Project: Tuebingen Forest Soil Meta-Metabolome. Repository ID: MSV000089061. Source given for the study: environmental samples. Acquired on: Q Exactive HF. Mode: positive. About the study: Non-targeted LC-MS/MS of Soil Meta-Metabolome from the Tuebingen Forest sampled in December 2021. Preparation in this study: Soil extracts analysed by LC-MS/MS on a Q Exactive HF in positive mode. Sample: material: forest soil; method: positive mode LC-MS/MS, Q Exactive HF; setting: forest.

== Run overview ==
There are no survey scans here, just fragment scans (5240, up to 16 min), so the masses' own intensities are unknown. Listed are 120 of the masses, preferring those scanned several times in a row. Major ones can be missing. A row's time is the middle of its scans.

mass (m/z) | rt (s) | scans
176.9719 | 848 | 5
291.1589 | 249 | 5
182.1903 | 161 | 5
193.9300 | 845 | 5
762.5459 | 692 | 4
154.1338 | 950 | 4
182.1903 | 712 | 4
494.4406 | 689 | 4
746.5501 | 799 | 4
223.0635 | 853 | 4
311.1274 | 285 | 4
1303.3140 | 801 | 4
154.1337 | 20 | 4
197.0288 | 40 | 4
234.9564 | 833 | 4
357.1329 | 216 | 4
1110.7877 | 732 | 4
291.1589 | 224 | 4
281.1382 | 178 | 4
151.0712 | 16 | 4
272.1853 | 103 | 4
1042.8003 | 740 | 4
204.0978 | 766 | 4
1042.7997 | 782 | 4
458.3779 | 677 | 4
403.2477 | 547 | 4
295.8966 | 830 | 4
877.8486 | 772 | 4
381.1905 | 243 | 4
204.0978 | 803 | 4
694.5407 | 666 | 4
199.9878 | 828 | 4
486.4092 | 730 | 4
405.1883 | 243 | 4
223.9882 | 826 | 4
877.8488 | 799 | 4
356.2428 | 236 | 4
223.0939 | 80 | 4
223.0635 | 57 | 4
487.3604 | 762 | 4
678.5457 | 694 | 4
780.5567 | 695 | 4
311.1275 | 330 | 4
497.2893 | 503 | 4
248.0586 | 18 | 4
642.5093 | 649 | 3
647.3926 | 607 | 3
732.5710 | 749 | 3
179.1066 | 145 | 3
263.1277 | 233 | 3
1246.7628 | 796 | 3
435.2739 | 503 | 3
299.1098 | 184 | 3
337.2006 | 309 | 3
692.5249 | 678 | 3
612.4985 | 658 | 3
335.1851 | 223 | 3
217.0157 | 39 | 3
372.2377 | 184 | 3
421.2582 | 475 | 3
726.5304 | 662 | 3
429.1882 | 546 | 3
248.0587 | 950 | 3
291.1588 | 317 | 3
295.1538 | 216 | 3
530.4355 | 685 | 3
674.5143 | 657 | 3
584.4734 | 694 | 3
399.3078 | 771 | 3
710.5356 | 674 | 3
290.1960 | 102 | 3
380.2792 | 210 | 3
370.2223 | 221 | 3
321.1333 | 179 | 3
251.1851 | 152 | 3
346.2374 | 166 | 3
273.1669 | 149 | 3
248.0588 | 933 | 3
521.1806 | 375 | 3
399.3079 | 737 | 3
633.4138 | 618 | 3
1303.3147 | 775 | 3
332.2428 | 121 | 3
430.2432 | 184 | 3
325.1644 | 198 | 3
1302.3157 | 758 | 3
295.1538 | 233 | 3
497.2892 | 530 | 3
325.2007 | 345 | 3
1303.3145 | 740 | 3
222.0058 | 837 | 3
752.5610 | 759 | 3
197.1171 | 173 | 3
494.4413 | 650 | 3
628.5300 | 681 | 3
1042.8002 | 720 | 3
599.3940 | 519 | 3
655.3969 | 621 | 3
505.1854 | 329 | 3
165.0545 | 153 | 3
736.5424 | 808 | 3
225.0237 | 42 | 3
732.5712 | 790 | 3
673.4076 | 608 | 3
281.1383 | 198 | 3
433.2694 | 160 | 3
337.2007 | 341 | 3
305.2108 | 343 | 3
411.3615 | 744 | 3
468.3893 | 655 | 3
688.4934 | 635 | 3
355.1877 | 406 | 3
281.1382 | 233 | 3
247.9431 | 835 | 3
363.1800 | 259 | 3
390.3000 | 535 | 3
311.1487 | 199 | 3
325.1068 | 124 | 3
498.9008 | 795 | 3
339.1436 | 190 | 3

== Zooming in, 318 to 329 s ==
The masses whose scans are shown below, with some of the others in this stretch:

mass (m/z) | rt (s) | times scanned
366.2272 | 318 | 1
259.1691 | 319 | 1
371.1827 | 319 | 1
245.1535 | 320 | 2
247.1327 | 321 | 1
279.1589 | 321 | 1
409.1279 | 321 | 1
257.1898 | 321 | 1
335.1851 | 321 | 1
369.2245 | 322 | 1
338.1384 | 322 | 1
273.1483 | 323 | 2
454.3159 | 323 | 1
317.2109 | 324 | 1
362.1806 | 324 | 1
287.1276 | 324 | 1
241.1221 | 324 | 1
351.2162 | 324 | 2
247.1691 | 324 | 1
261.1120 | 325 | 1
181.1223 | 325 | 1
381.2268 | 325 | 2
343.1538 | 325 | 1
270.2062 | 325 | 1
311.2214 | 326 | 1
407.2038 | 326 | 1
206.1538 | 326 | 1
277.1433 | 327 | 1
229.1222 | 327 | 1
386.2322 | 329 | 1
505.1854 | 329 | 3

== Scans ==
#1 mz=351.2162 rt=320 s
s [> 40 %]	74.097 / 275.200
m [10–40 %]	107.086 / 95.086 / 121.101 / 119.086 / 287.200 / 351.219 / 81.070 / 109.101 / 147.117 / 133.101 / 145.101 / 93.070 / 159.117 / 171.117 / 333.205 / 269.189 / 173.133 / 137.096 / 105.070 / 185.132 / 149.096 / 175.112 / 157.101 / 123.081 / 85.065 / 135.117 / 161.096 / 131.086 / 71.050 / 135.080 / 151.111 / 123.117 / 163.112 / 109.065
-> Likely formula C20H30O5 ([M+H]+, ion C20H31O5+).
Annotated peaks:
71.050: C4H7O+
81.070: C6H9+
85.065: C5H9O+
93.070: C7H9+
95.086: C7H11+
105.070: C8H9+
107.086: C8H11+
109.065: C7H9O+
109.101: C8H13+
119.086: C9H11+
123.081: C8H11O+
123.117: C9H15+
135.080: C9H11O+
137.096: C9H13O+
151.111: C10H15O+
161.096: C11H13O+
163.112: C11H15O+
175.112: C12H15O+
185.132: C14H17+
275.200: C18H27O2+
351.219: precursor

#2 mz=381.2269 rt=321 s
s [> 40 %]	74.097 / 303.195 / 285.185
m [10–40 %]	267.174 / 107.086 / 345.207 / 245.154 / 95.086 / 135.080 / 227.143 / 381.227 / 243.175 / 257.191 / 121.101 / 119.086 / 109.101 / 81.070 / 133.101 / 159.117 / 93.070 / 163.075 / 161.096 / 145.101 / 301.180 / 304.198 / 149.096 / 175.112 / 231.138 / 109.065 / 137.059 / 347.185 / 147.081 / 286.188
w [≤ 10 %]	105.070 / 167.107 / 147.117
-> Likely formula C21H32O6 ([M+H]+, ion C21H33O6+).
Annotated peaks:
81.070: C6H9+
93.070: C7H9+
95.086: C7H11+
105.070: C8H9+
107.086: C8H11+
109.065: C7H9O+
109.101: C8H13+
119.086: C9H11+
135.080: C9H11O+
137.059: C8H9O2+
161.096: C11H13O+
163.075: C10H11O2+
167.107: C10H15O2+
175.112: C12H15O+
231.138: C15H19O2+
243.175: C17H23O+
245.154: C16H21O2+
257.191: C18H25O+
267.174: C19H23O+
285.185: C19H25O2+
301.180: C19H25O3+
303.195: C19H27O3+
381.227: precursor

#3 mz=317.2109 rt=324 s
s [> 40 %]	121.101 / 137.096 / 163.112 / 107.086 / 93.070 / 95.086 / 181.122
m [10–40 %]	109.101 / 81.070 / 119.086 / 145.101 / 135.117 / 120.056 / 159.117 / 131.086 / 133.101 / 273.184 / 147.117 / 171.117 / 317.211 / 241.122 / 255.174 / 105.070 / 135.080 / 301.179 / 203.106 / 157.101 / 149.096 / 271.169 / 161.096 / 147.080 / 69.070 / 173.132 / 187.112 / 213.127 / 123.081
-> The ion is C20H29O3+.
Annotated peaks:
69.070: C5H9+
81.070: C6H9+
93.070: C7H9+
95.086: C7H11+
105.070: C8H9+
107.086: C8H11+
109.101: C8H13+
119.086: C9H11+
123.081: C8H11O+
135.080: C9H11O+
137.096: C9H13O+
161.096: C11H13O+
163.112: C11H15O+
181.122: C11H17O2+
187.112: C13H15O+
203.106: C13H15O2+
213.127: C15H17O+
255.174: C18H23O+
271.169: C18H23O2+
273.184: C18H25O2+
301.179: C19H25O3+
317.211: precursor

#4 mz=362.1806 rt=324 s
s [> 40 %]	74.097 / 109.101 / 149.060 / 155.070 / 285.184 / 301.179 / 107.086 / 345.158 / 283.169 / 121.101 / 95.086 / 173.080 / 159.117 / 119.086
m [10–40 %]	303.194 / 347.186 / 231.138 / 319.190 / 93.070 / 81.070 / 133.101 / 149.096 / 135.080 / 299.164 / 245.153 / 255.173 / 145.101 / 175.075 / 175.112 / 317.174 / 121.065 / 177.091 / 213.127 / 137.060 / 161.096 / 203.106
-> Ion formula probably C16H28NO8+.
Annotated peaks:
74.097: C4H12N+
81.070: C6H9+
93.070: C7H9+
95.086: C7H11+
107.086: C8H11+
109.101: C8H13+
119.086: C9H11+
121.065: C8H9O+
135.080: C9H11O+
137.060: C8H9O2+
149.060: C9H9O2+
155.070: C8H11O3+
161.096: C11H13O+
173.080: C8H13O4+
175.075: C11H11O2+
175.112: C12H15O+
177.091: C11H13O2+
203.106: C13H15O2+
213.127: C15H17O+
231.138: C15H19O2+

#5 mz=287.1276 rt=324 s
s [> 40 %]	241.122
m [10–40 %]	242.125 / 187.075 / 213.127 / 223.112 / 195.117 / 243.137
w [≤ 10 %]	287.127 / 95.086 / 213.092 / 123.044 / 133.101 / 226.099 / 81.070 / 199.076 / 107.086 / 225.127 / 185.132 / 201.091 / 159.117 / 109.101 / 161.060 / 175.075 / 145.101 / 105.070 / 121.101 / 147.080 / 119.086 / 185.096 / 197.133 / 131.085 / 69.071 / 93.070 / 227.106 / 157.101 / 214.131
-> Likely formula C17H18O4 ([M+H]+, ion C17H19O4+).
Annotated peaks:
81.070: C6H9+
95.086: C7H11+
107.086: C8H11+
109.101: C8H13+
123.044: C7H7O2+
161.060: C10H9O2+
175.075: C11H11O2+
185.132: C14H17+
187.075: C12H11O2+
195.117: C15H15+
199.076: C13H11O2+
201.091: C13H13O2+
213.092: C14H13O2+
213.127: C15H17O+
223.112: C16H15O+
225.127: C16H17O+
241.122: C16H17O2+
287.127: precursor

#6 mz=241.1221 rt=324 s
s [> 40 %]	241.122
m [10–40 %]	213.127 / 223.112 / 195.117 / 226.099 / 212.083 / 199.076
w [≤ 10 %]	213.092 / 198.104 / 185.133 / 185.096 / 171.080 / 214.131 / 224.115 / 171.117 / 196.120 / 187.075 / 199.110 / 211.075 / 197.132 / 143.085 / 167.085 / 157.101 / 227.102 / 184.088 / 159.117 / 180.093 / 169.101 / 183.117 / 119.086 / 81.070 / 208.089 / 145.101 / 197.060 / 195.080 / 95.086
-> The ion is C16H17O2+.
Annotated peaks:
81.070: C6H9+
95.086: C7H11+
119.086: C9H11+
143.085: C11H11+
167.085: C13H11+
169.101: C13H13+
171.080: C12H11O+
180.093: C14H12+•
183.117: C14H15+
184.088: C13H12O+•
185.096: C13H13O+
185.133: C14H17+
187.075: C12H11O2+
195.080: C14H11O+
195.117: C15H15+
197.060: C13H9O2+
197.132: C15H17+
198.104: C14H14O+•
199.076: C13H11O2+
208.089: C15H12O+•
211.075: C14H11O2+
212.083: C14H12O2+•
213.092: C14H13O2+
213.127: C15H17O+
223.112: C16H15O+
226.099: C15H14O2+•
241.122: precursor

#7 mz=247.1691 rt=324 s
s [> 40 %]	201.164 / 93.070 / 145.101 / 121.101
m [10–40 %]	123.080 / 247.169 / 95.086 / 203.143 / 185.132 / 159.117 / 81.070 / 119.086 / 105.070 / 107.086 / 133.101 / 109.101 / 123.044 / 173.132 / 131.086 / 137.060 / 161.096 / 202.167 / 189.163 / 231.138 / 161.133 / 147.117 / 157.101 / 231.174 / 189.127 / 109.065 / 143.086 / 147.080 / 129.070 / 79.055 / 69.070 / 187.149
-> The ion is C16H23O2+.
Annotated peaks:
69.070: C5H9+
79.055: C6H7+
81.070: C6H9+
93.070: C7H9+
95.086: C7H11+
105.070: C8H9+
107.086: C8H11+
109.065: C7H9O+
109.101: C8H13+
119.086: C9H11+
123.044: C7H7O2+
123.080: C8H11O+
129.070: C10H9+
137.060: C8H9O2+
143.086: C11H11+
161.096: C11H13O+
161.133: C12H17+
185.132: C14H17+
187.149: C14H19+
189.127: C13H17O+
189.163: C14H21+
201.164: C15H21+
203.143: C14H19O+
231.138: C15H19O2+
247.169: precursor

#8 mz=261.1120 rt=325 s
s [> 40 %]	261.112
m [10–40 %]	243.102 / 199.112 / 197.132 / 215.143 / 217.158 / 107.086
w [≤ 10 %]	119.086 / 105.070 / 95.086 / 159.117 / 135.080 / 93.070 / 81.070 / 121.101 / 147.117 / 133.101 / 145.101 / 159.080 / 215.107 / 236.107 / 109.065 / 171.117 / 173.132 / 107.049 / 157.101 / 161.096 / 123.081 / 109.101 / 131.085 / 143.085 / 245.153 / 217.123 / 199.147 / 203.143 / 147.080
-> The ion is C15H17O4+.
Annotated peaks:
81.070: C6H9+
93.070: C7H9+
95.086: C7H11+
105.070: C8H9+
107.049: C7H7O+
107.086: C8H11+
109.065: C7H9O+
109.101: C8H13+
119.086: C9H11+
123.081: C8H11O+
135.080: C9H11O+
143.085: C11H11+
159.080: C11H11O+
161.096: C11H13O+
199.112: C14H15O+
215.107: C14H15O2+
217.123: C14H17O2+
243.102: C15H15O3+
261.112: precursor

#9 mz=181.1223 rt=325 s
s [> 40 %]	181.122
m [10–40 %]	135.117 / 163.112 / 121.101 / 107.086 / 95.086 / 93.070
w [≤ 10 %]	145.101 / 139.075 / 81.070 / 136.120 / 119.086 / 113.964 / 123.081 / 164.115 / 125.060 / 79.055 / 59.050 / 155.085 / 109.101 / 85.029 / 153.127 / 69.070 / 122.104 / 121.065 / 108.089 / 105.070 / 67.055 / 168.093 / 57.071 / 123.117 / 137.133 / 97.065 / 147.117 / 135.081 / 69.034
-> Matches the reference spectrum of Dihydroactinidiolide. Formula C11H16O2, ion [M+H]+, structure CC1(C)CCCC2(C)OC(=O)C=C12. Class: Organoheterocyclic compounds > Benzofurans.
Annotated peaks:
57.071: C4H9+
59.050: C3H7O+
67.055: C5H7+
69.034: C4H5O+
69.070: C5H9+
79.055: C6H7+
81.070: C6H9+
93.070: C7H9+
95.086: C7H11+
97.065: C6H9O+
105.070: C8H9+
107.086: C8H11+
109.101: C8H13+
119.086: C9H11+
121.065: C8H9O+
123.081: C8H11O+
125.060: C7H9O2+
137.133: C10H17+
139.075: C8H11O2+
153.127: C10H17O+
163.112: C11H15O+
181.122: precursor

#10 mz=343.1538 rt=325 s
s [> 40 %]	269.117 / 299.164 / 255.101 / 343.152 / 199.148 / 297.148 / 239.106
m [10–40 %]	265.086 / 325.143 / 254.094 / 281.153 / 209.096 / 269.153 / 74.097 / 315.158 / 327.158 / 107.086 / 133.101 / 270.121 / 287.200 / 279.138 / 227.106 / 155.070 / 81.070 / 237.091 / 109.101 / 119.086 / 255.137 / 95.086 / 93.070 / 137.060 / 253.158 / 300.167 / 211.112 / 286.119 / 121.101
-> The ion is C20H23O5+.
Annotated peaks:
81.070: C6H9+
93.070: C7H9+
95.086: C7H11+
107.086: C8H11+
109.101: C8H13+
119.086: C9H11+
137.060: C8H9O2+
155.070: C8H11O3+
199.148: C15H19+
209.096: C15H13O+
211.112: C15H15O+
227.106: C15H15O2+
237.091: C16H13O2+
239.106: C16H15O2+
253.158: C18H21O+
254.094: C16H14O3+•
255.101: C16H15O3+
255.137: C17H19O2+
265.086: C17H13O3+
269.117: C17H17O3+
269.153: C18H21O2+
279.138: C19H19O2+
297.148: C19H21O3+
299.164: C19H23O3+
325.143: C20H21O4+
343.152: precursor

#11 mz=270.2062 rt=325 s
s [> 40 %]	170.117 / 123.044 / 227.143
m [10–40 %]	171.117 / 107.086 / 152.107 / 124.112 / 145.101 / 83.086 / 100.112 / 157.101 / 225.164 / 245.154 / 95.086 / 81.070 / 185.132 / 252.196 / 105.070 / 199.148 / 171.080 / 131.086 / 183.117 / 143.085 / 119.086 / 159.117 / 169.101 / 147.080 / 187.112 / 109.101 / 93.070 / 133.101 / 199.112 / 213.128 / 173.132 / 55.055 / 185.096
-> Likely formula C15H27NO3 ([M+H]+, ion C15H28NO3+).
Annotated peaks:
55.055: C4H7+
81.070: C6H9+
83.086: C6H11+
93.070: C7H9+
95.086: C7H11+
100.112: C6H14N+
105.070: C8H9+
107.086: C8H11+
109.101: C8H13+
119.086: C9H11+
123.044: C7H7O2+
124.112: C8H14N+
143.085: C11H11+
152.107: C9H14NO+
170.117: C9H16NO2+
185.132: C14H17+
199.148: C15H19+
252.196: C15H26NO2+

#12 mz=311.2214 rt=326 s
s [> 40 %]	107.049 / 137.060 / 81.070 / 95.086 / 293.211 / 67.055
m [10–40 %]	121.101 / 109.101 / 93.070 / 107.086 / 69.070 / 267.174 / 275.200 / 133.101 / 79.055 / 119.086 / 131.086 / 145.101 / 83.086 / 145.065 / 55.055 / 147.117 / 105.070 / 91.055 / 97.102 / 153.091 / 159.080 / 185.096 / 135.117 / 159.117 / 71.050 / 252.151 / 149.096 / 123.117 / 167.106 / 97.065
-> The ion is C18H31O4+.
Annotated peaks:
55.055: C4H7+
67.055: C5H7+
69.070: C5H9+
71.050: C4H7O+
79.055: C6H7+
81.070: C6H9+
83.086: C6H11+
91.055: C7H7+
93.070: C7H9+
95.086: C7H11+
97.065: C6H9O+
97.102: C7H13+
105.070: C8H9+
107.049: C7H7O+
107.086: C8H11+
109.101: C8H13+
119.086: C9H11+
123.117: C9H15+
137.060: C8H9O2+
145.065: C10H9O+
153.091: C9H13O2+
159.080: C11H11O+
167.106: C10H15O2+
275.200: C18H27O2+
293.211: C18H29O3+

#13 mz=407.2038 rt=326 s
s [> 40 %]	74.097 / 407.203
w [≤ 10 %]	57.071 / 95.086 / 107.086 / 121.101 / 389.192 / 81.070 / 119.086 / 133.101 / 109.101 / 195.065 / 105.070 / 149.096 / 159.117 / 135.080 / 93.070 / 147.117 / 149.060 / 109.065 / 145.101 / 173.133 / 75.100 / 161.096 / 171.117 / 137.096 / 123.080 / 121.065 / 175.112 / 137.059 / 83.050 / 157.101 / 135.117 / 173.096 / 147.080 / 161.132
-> Likely formula C20H32O7 ([M+Na]+, ion C20H32NaO7+). Much of the strong signal is not assigned to this ion.

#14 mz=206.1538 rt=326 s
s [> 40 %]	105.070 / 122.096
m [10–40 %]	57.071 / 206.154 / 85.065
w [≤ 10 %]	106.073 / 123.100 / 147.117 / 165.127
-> Likely formula C13H19NO ([M+H]+, ion C13H20NO+). Likely class: Fatty Acyls.
Annotated peaks:
57.071: C4H9+
85.065: C5H9O+
105.070: C8H9+
122.096: C8H12N+
206.154: precursor
Ranked candidates for C13H19NO [M+H]+:
N-(2-phenylethyl)pentanamide, CCCCC(=O)NCCc1ccccc1: 0.19
3-methyl-n-(2-phenylethyl)butanamide, CC(C)CC(=O)NCCc1ccccc1: 0.19
2-Methylbutyric acid 2-phenylethylamide, CCC(C)C(=O)NCCc1ccccc1: 0.03
none of these: 0.59

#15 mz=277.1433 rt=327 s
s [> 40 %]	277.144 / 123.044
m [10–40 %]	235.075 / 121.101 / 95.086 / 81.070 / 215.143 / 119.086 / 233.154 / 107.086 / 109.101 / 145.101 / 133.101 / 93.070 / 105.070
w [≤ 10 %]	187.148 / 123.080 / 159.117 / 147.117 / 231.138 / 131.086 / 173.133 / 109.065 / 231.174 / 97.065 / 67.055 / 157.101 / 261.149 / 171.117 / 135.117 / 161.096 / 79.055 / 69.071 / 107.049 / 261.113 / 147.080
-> Ion formula probably C16H21O4+.
Annotated peaks:
67.055: C5H7+
69.071: C5H9+
79.055: C6H7+
81.070: C6H9+
93.070: C7H9+
95.086: C7H11+
97.065: C6H9O+
105.070: C8H9+
107.049: C7H7O+
107.086: C8H11+
109.065: C7H9O+
109.101: C8H13+
119.086: C9H11+
123.044: C7H7O2+
123.080: C8H11O+
161.096: C11H13O+
187.148: C14H19+
215.143: C15H19O+
231.138: C15H19O2+
233.154: C15H21O2+
261.113: C15H17O4+
277.144: precursor

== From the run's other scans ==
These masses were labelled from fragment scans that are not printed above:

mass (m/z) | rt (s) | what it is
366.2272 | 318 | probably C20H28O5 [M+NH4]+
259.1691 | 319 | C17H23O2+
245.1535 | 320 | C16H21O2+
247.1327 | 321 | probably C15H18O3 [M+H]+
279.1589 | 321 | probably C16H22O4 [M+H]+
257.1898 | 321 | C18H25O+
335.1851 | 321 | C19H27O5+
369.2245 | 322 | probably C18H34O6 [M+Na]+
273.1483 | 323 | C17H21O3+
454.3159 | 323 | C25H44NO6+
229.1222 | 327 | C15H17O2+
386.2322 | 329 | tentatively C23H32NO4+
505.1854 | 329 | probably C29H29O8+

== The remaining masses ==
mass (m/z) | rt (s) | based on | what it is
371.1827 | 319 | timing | probably [M+Na]+ of the molecule that gives 366.2272 (C20H28O5)
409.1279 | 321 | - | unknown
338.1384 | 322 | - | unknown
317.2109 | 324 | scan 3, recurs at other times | C20H29O3+ (perhaps background, or a peak's tail)
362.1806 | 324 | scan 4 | tentatively C16H28NO8+
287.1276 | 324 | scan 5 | probably C17H18O4 [M+H]+
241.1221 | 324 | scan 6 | C16H17O2+
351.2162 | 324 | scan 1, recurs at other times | probably C20H30O5 [M+H]+ (perhaps background, or a peak's tail)
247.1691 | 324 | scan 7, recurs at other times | C16H23O2+ (perhaps background, or a peak's tail)
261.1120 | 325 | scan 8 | C15H17O4+
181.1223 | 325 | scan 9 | putatively Dihydroactinidiolide, C11H16O2 [M+H]+
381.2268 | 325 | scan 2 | probably C21H32O6 [M+H]+
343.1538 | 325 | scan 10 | C20H23O5+
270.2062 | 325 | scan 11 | probably C15H27NO3 [M+H]+
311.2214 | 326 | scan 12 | C18H31O4+
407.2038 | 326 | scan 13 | probably C20H32O7 [M+Na]+ (the spectrum may be mixed)
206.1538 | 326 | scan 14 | probably C13H19NO [M+H]+
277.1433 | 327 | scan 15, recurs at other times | tentatively C16H21O4+ (perhaps background, or a peak's tail)

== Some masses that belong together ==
- At 318 s, 2 masses probably come from one molecule, C20H28O5: 366.2272 [M+NH4]+ and 371.1827 [M+Na]+.